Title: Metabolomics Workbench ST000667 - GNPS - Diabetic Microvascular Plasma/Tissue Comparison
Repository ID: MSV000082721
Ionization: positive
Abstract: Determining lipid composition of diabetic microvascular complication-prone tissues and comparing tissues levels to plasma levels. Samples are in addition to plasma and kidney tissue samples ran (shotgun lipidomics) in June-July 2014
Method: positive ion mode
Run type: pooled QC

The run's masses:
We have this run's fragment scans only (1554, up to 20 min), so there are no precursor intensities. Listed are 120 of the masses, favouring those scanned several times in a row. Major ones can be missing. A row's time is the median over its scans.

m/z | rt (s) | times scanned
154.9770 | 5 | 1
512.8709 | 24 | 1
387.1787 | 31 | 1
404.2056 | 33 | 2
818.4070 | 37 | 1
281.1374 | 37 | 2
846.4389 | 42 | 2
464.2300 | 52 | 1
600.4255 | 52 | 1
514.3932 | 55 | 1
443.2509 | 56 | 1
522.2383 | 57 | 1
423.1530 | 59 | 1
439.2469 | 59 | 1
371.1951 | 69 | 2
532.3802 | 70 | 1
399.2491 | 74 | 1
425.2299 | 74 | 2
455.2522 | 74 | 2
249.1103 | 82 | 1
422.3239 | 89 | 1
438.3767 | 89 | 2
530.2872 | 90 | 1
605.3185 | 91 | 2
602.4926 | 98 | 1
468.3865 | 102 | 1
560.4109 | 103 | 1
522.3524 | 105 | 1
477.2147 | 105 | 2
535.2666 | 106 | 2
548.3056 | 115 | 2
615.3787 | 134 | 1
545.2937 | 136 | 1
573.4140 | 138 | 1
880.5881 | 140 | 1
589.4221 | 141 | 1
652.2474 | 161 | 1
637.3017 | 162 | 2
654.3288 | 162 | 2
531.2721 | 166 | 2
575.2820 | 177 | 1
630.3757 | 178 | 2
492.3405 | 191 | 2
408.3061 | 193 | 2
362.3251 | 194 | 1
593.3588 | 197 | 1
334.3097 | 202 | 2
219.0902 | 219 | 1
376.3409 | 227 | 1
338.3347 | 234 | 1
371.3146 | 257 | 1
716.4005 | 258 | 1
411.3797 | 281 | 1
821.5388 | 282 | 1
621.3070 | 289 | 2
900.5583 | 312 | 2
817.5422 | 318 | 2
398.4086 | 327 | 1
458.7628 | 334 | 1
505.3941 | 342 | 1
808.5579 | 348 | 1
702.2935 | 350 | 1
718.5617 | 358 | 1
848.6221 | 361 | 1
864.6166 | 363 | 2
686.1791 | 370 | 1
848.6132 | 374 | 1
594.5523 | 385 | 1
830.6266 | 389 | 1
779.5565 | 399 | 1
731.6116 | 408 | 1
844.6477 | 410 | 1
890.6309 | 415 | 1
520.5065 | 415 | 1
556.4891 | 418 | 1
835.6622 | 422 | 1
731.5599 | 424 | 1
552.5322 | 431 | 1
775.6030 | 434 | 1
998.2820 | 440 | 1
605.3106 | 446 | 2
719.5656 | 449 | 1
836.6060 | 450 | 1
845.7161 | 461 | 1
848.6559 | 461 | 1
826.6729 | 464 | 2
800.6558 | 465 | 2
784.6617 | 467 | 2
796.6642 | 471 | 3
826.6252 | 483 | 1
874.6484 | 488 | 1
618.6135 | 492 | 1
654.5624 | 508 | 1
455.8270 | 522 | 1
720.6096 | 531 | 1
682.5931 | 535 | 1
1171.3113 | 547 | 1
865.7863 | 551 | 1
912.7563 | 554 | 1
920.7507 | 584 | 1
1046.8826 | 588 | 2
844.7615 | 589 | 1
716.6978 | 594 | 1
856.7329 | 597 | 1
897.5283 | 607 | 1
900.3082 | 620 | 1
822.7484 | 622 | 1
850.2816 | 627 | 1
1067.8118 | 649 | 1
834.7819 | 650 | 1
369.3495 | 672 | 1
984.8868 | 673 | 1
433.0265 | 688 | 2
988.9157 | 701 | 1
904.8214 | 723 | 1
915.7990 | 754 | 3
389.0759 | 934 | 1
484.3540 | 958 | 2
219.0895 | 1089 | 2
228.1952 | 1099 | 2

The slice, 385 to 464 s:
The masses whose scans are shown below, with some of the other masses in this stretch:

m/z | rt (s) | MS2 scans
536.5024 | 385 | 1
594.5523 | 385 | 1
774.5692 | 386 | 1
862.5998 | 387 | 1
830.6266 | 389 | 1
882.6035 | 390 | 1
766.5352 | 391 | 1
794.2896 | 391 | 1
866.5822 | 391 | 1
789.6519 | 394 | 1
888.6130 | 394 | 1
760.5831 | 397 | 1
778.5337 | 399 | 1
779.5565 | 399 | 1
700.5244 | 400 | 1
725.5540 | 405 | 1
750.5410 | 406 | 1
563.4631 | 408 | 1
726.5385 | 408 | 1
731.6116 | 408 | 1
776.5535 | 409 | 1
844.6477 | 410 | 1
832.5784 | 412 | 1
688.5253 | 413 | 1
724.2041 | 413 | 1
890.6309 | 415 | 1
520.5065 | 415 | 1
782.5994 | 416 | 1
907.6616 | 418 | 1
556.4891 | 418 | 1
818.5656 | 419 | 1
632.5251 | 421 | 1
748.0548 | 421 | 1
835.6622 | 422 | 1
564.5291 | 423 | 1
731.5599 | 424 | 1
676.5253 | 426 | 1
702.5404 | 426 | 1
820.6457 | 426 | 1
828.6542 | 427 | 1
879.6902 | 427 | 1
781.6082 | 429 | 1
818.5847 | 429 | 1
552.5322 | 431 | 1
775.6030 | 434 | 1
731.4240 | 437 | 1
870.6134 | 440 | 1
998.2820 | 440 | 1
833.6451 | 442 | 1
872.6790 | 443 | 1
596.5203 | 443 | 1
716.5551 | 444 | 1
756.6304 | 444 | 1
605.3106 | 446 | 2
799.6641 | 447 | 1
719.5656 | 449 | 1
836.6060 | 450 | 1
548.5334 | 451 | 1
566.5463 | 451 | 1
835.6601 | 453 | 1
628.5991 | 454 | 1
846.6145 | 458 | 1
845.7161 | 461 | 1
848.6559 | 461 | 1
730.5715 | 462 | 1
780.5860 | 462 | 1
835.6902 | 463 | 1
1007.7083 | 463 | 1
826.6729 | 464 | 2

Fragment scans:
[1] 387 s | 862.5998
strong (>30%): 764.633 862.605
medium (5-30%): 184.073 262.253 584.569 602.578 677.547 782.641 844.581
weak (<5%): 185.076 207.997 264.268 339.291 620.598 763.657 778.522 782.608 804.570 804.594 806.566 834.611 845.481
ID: The ion is C46H88NO11S+.

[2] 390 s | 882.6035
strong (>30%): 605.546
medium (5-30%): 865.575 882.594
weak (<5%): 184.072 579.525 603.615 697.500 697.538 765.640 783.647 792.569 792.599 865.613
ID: [M+NH4]+ of PI 36:1, C45H85O13P (rule-based lipid annotation). Only the total of carbons and double bonds is known.
Peaks: 865.575 C45H86O13P+; 605.546 C39H73O4+

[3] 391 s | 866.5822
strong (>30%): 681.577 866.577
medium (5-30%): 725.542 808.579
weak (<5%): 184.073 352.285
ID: phosphatidylserine; PS 42:5; C48H84NO10P; [M+H]+.

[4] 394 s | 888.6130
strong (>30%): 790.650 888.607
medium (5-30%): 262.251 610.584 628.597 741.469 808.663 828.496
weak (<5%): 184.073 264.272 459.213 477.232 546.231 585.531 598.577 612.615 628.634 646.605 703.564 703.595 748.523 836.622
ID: The ion is C48H90NO11S+.

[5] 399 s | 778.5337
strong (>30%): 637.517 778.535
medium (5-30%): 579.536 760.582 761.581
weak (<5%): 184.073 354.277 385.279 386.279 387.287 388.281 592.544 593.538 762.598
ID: Lipid: PE 39:6 (C44H76NO8P, [M+H]+).
Peaks: 778.535 C44H77NO8P+ precursor; 579.536 C37H71O4+

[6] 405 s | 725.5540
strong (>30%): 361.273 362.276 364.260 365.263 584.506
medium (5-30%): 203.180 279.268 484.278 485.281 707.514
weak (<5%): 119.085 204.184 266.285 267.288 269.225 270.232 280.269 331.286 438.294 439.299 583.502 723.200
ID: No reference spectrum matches. Formula candidates: C41H78N2O6P+ 0.27.

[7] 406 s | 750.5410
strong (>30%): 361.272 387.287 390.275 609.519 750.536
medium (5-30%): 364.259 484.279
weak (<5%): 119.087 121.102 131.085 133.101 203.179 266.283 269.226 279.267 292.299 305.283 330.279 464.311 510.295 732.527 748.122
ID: [M+H]+ of PE O-38:6, C43H76NO7P; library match, given at the level the spectrum supports.
Peaks: 750.536 C43H77NO7P+ precursor; 510.295 C27H45NO6P+; 390.275 C20H41NO4P+; 387.287 C25H39O3+; 364.259 C18H39NO4P+; 361.272 C23H37O3+; 330.279 C22H36NO+; 292.299 C20H38N+; 279.267 C19H35O+; 269.226 C20H29+; 266.283 C18H36N+; 203.179 C15H23+; 133.101 C10H13+; 131.085 C10H11+; 121.102 C9H13+

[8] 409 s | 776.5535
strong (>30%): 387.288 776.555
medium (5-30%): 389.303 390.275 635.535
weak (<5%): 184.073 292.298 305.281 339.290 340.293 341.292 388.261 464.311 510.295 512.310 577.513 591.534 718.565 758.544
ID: C45H79NO7P+; most likely C45H78NO7P as [M+H]+. No structure assigned. (p = 0.98).
Peaks: 776.555 C45H79NO7P+ precursor; 510.295 C27H45NO6P+; 390.275 C20H41NO4P+; 389.303 C25H41O3+; 387.288 C25H39O3+

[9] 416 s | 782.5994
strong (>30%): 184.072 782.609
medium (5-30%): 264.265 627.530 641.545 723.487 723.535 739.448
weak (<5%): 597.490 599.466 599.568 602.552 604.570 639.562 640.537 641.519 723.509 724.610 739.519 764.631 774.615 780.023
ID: Best ion formula, uncertain: C45H85NO7P+. (p = 0.61).
Peaks: 782.609 C45H85NO7P+ precursor; 723.535 C42H76O7P+; 627.530 C41H71O4+; 602.552 C39H72NO3+

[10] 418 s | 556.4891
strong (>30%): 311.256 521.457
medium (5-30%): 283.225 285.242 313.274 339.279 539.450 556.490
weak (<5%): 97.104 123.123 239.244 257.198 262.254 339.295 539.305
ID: DG 30:1, C33H62O5, [M+NH4]+; diacylglycerol by its class-specific fragments.
Peaks: 556.490 C33H66NO5+ precursor; 521.457 C33H61O4+; 313.274 C19H37O3+; 311.256 C19H35O3+; 285.242 C17H33O3+; 283.225 C17H31O3+

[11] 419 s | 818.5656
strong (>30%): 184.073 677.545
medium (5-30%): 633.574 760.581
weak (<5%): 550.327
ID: The ion is C47H81NO8P+. (p = 0.96). Class: Glycerophospholipids.
Peaks: 550.327 C30H49NO6P+; 184.073 C5H15NO4P+

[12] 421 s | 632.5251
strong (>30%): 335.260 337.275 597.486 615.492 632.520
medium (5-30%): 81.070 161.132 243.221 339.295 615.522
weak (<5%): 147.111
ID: The ion is C39H70NO5+. (p = 1.00). Class: Glycerolipids.
Peaks: 632.520 C39H70NO5+ precursor; 597.486 C39H65O4+; 337.275 C21H37O3+; 161.132 C12H17+; 81.070 C6H9+

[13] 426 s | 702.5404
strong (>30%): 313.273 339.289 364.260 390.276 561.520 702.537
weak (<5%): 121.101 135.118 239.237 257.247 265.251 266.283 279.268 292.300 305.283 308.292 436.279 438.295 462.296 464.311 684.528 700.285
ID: C39H76NO7P, [M+H]+: PE O-34:2 or an isomer (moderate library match).
Peaks: 702.537 C39H77NO7P+ precursor; 684.528 C39H75NO6P+; 438.295 C21H45NO6P+; 390.276 C20H41NO4P+; 364.260 C18H39NO4P+; 339.289 C21H39O3+; 313.273 C19H37O3+; 292.300 C20H38N+; 266.283 C18H36N+; 265.251 C18H33O+; 257.247 C16H33O2+; 239.237 C16H31O+; 135.118 C10H15+; 121.101 C9H13+

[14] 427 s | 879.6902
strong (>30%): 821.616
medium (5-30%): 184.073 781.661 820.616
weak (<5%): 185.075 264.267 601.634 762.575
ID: Best ion formula, uncertain: C51H96N2O7P+.
Peaks: 821.616 C47H86N2O7P+; 820.616 C48H87NO7P+; 184.073 C5H15NO4P+

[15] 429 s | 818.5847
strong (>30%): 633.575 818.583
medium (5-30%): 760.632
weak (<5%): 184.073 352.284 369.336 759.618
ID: Lipid: PS 38:1 (C44H84NO10P, [M+H]+).

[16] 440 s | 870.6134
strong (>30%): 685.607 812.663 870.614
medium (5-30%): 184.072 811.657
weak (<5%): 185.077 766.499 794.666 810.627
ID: Level 3: PS 42:3 | C48H88NO10P | [M+H]+.

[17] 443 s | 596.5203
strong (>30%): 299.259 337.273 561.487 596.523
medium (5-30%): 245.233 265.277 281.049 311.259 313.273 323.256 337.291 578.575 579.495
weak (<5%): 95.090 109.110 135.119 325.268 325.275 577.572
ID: DG 15:0_18:2, C36H66O5, [M+NH4]+; diacylglycerol by its class-specific fragments.
Peaks: 596.523 C36H70NO5+ precursor; 579.495 C36H67O5+; 561.487 C36H65O4+; 337.273 C21H37O3+; 325.275 C20H37O3+; 323.256 C20H35O3+; 313.273 C19H37O3+; 311.259 C19H35O3+; 299.259 C18H35O3+

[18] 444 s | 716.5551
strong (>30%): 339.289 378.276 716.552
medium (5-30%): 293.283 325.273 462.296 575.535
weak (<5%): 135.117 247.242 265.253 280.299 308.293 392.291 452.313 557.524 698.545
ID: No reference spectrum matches. Formula candidates: C42H74N3O6+ 0.16.

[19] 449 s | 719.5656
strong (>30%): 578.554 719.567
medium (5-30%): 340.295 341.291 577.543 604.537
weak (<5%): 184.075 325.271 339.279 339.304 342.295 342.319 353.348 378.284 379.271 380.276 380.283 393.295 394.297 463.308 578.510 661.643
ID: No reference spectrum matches. Formula candidates: C39H80N2O7P+ 0.27. Neutral losses: C2H8NO4P to 578.554.

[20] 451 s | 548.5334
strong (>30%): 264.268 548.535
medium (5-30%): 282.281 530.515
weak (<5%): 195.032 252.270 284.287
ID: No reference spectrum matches. Formula candidates: C36H70NO2+ 0.19.

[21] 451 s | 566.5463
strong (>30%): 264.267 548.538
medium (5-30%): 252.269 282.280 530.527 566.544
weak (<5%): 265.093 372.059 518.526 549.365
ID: The fragments point to ceramide: Cer 18:1;O2/18:0, C36H71NO3, [M+H]+.
Peaks: 566.544 C36H72NO3+ precursor; 548.538 C36H70NO2+; 530.527 C36H68NO+; 282.280 C18H36NO+; 264.267 C18H34N+; 252.269 C17H34N+

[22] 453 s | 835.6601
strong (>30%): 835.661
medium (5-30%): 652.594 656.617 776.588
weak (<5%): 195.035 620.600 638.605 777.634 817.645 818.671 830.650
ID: [M+Na]+ of SM 42:2;O2, C47H93N2O6P. (p = 0.91).
Peaks: 835.661 C47H93N2NaO6P+ precursor; 776.588 C44H84NNaO6P+

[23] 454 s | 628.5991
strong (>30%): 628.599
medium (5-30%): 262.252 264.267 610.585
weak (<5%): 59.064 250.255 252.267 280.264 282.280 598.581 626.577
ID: The ion is C42H78NO2+. (p = 0.99).
Peaks: 628.599 C42H78NO2+ precursor; 282.280 C18H36NO+; 280.264 C18H34NO+; 264.267 C18H34N+; 262.252 C18H32N+; 252.267 C17H34N+

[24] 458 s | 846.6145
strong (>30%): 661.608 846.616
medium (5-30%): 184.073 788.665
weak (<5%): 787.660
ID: The ion is C46H89NO10P+. (p = 1.00).
Peaks: 846.616 C46H89NO10P+ precursor; 184.073 C5H15NO4P+

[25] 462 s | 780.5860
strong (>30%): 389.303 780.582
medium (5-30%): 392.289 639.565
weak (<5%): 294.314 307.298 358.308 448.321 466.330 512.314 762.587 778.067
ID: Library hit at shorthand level: PE O-40:5 | C45H82NO7P | [M+H]+. Only the total of carbons and double bonds is known.
Peaks: 780.582 C45H83NO7P+ precursor; 448.321 C23H47NO5P+; 389.303 C25H41O3+; 307.298 C21H39O+; 294.314 C20H40N+

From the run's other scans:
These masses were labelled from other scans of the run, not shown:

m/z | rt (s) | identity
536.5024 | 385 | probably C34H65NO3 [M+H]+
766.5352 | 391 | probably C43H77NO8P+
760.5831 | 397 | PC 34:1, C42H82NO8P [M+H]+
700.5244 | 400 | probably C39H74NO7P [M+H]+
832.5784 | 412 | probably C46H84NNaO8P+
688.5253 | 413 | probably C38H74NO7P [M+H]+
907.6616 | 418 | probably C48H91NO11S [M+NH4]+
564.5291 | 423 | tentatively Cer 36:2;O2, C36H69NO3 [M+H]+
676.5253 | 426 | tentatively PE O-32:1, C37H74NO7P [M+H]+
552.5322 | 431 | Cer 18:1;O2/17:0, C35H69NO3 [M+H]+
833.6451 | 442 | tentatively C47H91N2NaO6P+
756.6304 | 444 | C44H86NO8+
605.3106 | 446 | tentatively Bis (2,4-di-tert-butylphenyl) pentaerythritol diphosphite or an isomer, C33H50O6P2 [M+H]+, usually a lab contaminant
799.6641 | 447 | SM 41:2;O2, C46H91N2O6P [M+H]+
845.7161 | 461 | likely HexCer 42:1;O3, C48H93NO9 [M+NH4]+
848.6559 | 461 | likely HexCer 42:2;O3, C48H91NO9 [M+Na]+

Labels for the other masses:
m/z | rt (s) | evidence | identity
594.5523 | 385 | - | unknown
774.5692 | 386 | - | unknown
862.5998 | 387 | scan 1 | probably C46H88NO11S+
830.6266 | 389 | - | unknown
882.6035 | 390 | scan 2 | PI 36:1, C45H85O13P [M+NH4]+
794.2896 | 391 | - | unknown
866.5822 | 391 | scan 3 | PS 42:5, C48H84NO10P [M+H]+
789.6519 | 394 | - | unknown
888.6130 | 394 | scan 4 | probably C48H90NO11S+
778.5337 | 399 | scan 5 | PE 39:6, C44H76NO8P [M+H]+
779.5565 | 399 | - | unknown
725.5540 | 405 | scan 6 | unknown
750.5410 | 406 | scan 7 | putatively PE O-38:6, C43H76NO7P [M+H]+
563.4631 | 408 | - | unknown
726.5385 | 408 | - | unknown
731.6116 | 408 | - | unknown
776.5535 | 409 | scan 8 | probably C45H78NO7P [M+H]+
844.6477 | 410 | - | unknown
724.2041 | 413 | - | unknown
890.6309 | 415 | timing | probably [M+H]+ of the molecule that gives 907.6616 (C48H91NO11S)
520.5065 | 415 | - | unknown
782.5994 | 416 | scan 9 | tentatively C45H85NO7P+
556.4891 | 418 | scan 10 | DG 30:1, C33H62O5 [M+NH4]+
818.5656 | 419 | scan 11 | C47H81NO8P+
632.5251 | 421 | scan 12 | C39H70NO5+
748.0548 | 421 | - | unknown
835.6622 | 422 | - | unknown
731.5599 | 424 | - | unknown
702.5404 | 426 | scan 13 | tentatively PE O-34:2 or an isomer, C39H76NO7P [M+H]+
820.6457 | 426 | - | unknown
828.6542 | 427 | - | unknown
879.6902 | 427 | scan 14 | tentatively C51H96N2O7P+
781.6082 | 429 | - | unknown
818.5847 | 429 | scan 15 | PS 38:1, C44H84NO10P [M+H]+
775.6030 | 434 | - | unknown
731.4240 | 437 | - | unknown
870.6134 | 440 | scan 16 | PS 42:3, C48H88NO10P [M+H]+
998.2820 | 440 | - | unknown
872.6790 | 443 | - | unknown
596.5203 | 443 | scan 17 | DG 15:0_18:2, C36H66O5 [M+NH4]+
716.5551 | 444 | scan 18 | unknown
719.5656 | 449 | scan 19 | unknown
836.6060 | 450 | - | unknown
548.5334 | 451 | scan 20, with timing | probably [M+H-H2O]+ of the molecule that gives 566.5463 (Cer 18:1;O2/18:0)
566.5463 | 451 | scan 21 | Cer 18:1;O2/18:0, C36H71NO3 [M+H]+
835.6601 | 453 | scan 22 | SM 42:2;O2, C47H93N2O6P [M+Na]+
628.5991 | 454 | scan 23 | C42H78NO2+
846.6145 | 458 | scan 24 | C46H89NO10P+
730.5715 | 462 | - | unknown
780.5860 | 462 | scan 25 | putatively PE O-40:5, C45H82NO7P [M+H]+
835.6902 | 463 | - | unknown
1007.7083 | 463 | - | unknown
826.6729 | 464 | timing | probably [M+H]+ of the molecule that gives 848.6559 (likely HexCer 42:2;O3)

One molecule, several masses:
- At 418 s, 2 masses probably come from one molecule, C48H91NO11S: 907.6616 [M+NH4]+ and 890.6309 [M+H]+.
- At 451 s, 2 masses probably come from one molecule, Cer 18:1;O2/18:0 (C36H71NO3): 566.5463 [M+H]+ and 548.5334 [M+H-H2O]+.
- At 461 s, 2 masses probably come from one molecule, likely HexCer 42:2;O3 (C48H91NO9): 848.6559 [M+Na]+ and 826.6729 [M+H]+.